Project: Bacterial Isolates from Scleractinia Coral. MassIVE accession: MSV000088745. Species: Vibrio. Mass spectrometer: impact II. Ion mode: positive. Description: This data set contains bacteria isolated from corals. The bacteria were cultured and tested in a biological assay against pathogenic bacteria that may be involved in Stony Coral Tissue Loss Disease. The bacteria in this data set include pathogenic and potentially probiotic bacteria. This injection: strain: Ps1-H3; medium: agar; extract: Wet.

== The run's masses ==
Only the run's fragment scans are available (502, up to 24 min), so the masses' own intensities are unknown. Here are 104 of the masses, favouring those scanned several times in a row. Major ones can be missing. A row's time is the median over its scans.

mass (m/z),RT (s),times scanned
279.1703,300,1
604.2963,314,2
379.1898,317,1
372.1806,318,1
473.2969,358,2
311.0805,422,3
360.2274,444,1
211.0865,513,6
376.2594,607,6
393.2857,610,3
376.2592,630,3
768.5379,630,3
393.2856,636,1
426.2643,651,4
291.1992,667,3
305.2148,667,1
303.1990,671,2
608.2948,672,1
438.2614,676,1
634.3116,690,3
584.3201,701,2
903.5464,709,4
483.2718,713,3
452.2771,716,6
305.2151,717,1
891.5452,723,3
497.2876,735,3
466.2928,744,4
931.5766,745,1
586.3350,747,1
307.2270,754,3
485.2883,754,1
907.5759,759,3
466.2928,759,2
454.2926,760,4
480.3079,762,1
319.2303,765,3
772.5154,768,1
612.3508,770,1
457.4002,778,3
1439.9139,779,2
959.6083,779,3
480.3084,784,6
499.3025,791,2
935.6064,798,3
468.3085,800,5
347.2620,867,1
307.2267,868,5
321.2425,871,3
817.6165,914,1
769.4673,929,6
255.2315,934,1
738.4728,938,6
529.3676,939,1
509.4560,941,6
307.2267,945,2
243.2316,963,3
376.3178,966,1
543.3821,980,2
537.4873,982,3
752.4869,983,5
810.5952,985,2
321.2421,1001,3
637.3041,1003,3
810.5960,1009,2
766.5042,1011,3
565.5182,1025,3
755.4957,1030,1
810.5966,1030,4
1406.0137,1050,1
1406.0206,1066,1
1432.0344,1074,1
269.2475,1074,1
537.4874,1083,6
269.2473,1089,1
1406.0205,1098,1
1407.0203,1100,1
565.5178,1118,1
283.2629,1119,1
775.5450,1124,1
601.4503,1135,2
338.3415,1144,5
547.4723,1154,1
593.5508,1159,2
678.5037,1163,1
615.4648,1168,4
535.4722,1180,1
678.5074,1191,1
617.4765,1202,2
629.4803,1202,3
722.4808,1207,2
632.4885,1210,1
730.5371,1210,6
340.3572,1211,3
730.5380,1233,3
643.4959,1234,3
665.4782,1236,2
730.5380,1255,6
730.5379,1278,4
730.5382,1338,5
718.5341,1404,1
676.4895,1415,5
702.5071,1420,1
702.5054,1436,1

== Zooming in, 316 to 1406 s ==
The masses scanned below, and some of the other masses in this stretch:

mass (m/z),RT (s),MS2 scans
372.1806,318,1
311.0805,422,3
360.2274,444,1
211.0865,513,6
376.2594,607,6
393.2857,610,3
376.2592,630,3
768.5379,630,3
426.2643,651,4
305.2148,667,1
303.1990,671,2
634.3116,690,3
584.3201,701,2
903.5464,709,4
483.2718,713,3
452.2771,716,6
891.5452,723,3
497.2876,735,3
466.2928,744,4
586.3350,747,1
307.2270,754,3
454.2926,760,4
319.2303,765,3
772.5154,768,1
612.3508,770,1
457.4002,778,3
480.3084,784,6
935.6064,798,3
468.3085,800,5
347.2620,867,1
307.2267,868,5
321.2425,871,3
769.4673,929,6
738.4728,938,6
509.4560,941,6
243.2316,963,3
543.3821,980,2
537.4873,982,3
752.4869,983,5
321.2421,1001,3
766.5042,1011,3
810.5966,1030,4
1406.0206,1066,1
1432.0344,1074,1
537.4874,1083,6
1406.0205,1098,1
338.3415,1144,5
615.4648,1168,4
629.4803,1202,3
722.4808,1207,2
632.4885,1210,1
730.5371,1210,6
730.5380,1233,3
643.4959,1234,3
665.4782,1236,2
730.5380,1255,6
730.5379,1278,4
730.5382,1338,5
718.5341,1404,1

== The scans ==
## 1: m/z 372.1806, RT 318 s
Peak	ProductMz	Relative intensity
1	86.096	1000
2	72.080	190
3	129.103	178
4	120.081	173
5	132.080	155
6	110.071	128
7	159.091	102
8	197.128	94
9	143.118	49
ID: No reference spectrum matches. No formula scored well. By mass alone: 132.080 C9H10N+, 129.103 C6H13N2O+, 120.081 C8H10N+, 86.096 C5H12N+, 72.080 C4H10N+. Possible markers: 120.081 (phenylalanine immonium), 86.096 (leucine or isoleucine immonium).

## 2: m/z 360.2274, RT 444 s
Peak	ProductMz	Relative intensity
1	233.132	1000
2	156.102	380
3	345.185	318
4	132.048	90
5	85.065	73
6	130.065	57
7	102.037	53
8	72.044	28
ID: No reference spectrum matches. No formula scored well. By mass alone: 156.102 C8H14NO2+, 130.065 C9H8N+.

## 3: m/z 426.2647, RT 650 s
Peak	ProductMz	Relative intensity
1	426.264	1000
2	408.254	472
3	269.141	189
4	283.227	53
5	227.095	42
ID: C26H36NO4+; most likely C26H35NO4 as [M+H]+. No structure assigned. A better scan would help confirm this.
Ranked candidates for C26H35NO4 [M+H]+:
- Piriprost, CCCCCC(O)C=CC1c2cc(CCCCC(=O)O)n(-c3ccccc3)c2CC1O: 36%
- not listed: 64%

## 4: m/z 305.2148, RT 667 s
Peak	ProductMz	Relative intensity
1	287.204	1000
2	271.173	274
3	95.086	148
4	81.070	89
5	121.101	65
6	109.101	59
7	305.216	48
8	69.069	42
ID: C16H33O3S+; most likely C16H32O3S as [M+H]+. No structure assigned.

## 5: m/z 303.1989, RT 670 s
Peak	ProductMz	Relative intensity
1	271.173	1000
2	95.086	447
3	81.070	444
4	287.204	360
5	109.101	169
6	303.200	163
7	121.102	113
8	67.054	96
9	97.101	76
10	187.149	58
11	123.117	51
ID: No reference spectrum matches. Tentative formulas, best first: C16H31O3S+ 0.86. Mass differences fit CH4O to 271.173. By mass alone: 109.101 C8H13+, 97.101 C7H13+, 95.086 C7H11+, 81.070 C6H9+, 67.054 C5H7+.

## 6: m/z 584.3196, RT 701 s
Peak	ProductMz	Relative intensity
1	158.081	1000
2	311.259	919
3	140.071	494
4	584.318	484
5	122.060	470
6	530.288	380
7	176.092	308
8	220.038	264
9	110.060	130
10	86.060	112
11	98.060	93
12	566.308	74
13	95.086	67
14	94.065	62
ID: C26H51NO11P+; most likely C26H50NO11P as [M+H]+. No structure assigned.

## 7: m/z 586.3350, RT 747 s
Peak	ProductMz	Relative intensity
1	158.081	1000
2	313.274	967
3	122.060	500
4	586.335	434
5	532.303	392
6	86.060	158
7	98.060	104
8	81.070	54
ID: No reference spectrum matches. Tentative formulas, best first: C26H53NO11P+ 0.46; C33H48NO8+ 0.25; C31H49NNaO8+ 0.19. Mass differences fit 3 H2O to 532.303. By mass alone: 158.081 C7H12NO3+, 122.060 C7H8NO+, 98.060 C5H8NO+, 86.060 C4H8NO+, 81.070 C6H9+.

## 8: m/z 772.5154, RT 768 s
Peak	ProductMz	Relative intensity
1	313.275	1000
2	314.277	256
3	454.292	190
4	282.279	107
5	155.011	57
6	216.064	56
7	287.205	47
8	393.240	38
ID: Tentative composition C41H75NO10P+.

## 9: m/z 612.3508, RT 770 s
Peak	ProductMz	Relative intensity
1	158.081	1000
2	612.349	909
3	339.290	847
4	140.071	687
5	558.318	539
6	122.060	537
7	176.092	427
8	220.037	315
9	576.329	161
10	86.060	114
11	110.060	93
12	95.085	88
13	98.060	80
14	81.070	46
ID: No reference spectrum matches. Tentative formulas, best first: C28H55NO11P+ 0.53; C35H50NO8+ 0.28. The first would be C28H54NO11P as [M+H]+. Mass differences fit 2 H2O to 576.329, 3 H2O to 558.318. By mass alone: 158.081 C7H12NO3+, 140.071 C7H10NO2+, 122.060 C7H8NO+, 110.060 C6H8NO+, 86.060 C4H8NO+.

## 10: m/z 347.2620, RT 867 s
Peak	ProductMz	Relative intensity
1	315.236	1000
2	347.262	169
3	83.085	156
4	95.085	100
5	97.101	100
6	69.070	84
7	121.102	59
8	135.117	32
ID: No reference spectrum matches. Tentative formulas, best first: C19H39O3S+ 0.33. Mass differences fit CH4O to 315.236. By mass alone: 97.101 C7H13+, 95.085 C7H11+, 83.085 C6H11+, 69.070 C5H9+.

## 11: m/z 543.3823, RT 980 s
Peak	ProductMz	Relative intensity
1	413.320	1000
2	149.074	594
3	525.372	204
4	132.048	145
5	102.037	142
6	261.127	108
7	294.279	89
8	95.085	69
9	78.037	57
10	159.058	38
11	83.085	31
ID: C29H55N2O5S+; most likely C29H54N2O5S as [M+H]+. No structure assigned. Likely class: Fatty Acyls. A better scan would help confirm this.
Ranked candidates for C29H54N2O5S [M+H]+:
- CCCCCCCCC=CCCCCCCCC(=O)SCCNC(=O)CCNC(=O)C(O)C(C)(C)CO (in silico): 14%
- not listed: 86%

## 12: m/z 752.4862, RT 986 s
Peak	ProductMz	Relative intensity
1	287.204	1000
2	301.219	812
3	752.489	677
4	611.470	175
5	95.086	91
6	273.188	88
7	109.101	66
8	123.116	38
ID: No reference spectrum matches. No formula scored well. Mass differences fit C2H8NO4P to 611.470. By mass alone: 109.101 C8H13+, 95.086 C7H11+.

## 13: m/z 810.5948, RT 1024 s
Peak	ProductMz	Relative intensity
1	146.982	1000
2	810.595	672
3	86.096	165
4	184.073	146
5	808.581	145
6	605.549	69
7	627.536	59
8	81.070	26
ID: Likely the lipid PC O-36:2;O (C44H86NO8P, [M+Na]+). A better scan would help confirm this.

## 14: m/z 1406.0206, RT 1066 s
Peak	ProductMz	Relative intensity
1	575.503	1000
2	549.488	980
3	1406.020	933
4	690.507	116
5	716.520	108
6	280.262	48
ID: Tentative composition C74H148N2NaO16P2+. This ion alone may not settle the call. Much of the strong signal is not assigned to this ion.

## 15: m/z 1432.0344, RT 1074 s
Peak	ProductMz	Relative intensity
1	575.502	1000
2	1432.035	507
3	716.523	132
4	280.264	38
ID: Ion formula C78H149N2O16P2+; adduct and structure open. This ion alone may not settle the call. Much of the strong signal is not assigned to this ion.

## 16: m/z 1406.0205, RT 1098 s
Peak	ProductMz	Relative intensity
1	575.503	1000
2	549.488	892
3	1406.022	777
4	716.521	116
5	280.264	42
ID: Tentative composition C74H148N2NaO16P2+. This ion alone may not settle the call. Much of the strong signal is not assigned to this ion.

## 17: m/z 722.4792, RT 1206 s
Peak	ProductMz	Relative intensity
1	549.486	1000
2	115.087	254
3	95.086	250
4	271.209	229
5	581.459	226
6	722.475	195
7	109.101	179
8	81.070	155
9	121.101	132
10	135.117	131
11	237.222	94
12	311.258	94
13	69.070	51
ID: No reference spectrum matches. No formula scored well. Mass differences fit C2H8NO4P to 581.459. By mass alone: 115.087 C5H11N2O+, 109.101 C8H13+, 95.086 C7H11+, 81.070 C6H9+, 69.070 C5H9+.

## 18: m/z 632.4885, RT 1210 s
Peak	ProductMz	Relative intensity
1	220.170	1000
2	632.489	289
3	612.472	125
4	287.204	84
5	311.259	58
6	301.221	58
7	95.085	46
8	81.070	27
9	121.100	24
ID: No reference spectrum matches. Tentative formulas, best first: C35H70NO6S+ 0.24.

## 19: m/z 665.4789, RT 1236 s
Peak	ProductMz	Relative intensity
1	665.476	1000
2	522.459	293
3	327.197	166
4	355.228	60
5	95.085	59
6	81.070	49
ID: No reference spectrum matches. No formula scored well. By mass alone: 95.085 C7H11+, 81.070 C6H9+.

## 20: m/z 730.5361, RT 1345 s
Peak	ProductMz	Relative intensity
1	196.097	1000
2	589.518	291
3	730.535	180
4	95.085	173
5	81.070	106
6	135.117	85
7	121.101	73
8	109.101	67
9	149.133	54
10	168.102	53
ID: C40H77NO8P+; most likely C40H76NO8P as [M+H]+. No structure assigned.

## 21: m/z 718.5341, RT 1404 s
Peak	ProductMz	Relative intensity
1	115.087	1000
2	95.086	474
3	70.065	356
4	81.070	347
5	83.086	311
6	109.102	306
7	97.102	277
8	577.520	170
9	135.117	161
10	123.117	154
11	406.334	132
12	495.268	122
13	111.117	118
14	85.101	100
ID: Ion formula C39H77NO8P+; adduct and structure open. Likely class: Glycerophospholipids.

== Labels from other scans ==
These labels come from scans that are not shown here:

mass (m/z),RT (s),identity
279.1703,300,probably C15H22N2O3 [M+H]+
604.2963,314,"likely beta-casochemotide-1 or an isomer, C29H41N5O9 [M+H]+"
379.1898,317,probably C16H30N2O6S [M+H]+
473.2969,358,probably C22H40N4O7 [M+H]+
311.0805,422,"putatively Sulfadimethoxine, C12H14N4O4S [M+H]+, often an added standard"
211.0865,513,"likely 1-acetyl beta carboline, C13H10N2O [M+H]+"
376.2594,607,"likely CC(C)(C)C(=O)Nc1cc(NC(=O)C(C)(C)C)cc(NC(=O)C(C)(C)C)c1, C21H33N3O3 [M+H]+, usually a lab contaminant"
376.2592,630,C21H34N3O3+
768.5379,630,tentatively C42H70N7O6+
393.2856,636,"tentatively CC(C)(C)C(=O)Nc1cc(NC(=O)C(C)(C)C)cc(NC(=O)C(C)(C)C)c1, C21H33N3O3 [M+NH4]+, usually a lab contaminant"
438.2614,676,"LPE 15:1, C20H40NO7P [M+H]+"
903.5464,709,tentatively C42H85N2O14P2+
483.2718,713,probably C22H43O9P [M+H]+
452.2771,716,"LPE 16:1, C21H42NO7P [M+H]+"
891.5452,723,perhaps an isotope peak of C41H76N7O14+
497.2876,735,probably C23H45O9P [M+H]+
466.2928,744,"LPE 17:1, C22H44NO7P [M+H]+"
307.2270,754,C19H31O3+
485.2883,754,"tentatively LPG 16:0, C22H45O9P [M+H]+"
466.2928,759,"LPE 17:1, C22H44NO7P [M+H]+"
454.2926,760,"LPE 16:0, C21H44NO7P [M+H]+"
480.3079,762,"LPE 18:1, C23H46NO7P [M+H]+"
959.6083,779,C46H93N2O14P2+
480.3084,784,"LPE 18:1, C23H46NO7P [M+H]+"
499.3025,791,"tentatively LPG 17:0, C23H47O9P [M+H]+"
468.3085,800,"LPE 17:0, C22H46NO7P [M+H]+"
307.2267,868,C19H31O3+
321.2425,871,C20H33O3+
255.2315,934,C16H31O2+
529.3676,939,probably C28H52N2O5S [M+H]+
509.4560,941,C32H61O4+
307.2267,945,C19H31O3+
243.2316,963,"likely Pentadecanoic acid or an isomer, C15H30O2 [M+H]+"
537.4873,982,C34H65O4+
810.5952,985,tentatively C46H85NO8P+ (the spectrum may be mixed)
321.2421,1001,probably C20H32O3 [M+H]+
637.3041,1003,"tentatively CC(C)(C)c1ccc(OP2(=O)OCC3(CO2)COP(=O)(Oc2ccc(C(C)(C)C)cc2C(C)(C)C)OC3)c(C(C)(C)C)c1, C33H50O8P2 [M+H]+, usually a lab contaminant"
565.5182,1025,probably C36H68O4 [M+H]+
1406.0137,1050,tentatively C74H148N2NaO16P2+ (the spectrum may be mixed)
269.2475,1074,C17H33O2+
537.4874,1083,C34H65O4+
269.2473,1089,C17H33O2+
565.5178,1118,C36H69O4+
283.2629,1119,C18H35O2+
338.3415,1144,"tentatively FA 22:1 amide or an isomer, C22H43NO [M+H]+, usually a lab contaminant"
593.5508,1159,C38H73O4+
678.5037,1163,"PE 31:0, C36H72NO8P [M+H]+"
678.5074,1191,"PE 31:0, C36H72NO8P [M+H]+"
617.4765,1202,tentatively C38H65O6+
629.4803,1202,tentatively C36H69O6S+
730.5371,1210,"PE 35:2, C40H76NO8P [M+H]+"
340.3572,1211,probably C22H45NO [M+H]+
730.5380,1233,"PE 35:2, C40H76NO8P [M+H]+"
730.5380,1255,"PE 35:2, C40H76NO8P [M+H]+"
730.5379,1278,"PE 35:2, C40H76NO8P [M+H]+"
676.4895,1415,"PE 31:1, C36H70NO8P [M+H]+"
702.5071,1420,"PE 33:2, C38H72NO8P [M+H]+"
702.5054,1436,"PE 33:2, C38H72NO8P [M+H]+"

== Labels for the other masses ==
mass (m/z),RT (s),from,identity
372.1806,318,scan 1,unlabelled
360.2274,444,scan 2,unlabelled
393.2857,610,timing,"probably [M+NH4]+ of the molecule that gives 376.2594 (C21H33N3O3), usually a lab contaminant"
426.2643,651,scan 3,probably C26H35NO4 [M+H]+
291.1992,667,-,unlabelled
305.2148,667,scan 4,probably C16H32O3S [M+H]+
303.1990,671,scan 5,unlabelled
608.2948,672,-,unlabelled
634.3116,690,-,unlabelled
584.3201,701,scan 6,probably C26H50NO11P [M+H]+
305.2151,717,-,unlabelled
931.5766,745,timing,probably [2M+H]+ of the molecule that gives 466.2928 (LPE 17:1)
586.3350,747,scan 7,unlabelled
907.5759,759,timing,probably [2M+H]+ of the molecule that gives 454.2926 (LPE 16:0)
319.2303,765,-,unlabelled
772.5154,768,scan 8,tentatively C41H75NO10P+
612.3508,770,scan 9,unlabelled
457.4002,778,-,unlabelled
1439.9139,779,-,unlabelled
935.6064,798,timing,probably [2M+H]+ of the molecule that gives 468.3085 (LPE 17:0)
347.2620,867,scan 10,unlabelled
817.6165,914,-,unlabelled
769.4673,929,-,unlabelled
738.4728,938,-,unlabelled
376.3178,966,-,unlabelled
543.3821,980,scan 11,probably C29H54N2O5S [M+H]+
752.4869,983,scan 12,unlabelled
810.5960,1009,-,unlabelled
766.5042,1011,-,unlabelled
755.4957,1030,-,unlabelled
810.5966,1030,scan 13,"likely PC O-36:2;O, C44H86NO8P [M+Na]+"
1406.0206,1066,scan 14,tentatively C74H148N2NaO16P2+ (the spectrum may be mixed)
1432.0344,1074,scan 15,probably C78H149N2O16P2+ (the spectrum may be mixed)
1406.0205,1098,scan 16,tentatively C74H148N2NaO16P2+ (the spectrum may be mixed)
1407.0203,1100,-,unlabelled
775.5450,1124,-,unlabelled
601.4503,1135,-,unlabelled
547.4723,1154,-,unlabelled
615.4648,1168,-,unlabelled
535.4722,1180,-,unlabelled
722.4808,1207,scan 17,unlabelled
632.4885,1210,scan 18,unlabelled
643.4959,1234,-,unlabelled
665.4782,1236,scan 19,unlabelled
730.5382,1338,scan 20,probably C40H76NO8P [M+H]+
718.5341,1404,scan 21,C39H77NO8P+

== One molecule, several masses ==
- At 607 s, 2 masses probably come from one molecule, likely CC(C)(C)C(=O)Nc1cc(NC(=O)C(C)(C)C)cc(NC(=O)C(C)(C)C)c1 (C21H33N3O3), usually a lab contaminant: 376.2594 [M+H]+ and 393.2857 [M+NH4]+.
- At 744 s, 2 masses probably come from one molecule, LPE 17:1 (C22H44NO7P): 466.2928 [M+H]+ and 931.5766 [2M+H]+.
- At 760 s, 2 masses probably come from one molecule, LPE 16:0 (C21H44NO7P): 454.2926 [M+H]+ and 907.5759 [2M+H]+.
- At 800 s, 2 masses probably come from one molecule, LPE 17:0 (C22H46NO7P): 468.3085 [M+H]+ and 935.6064 [2M+H]+.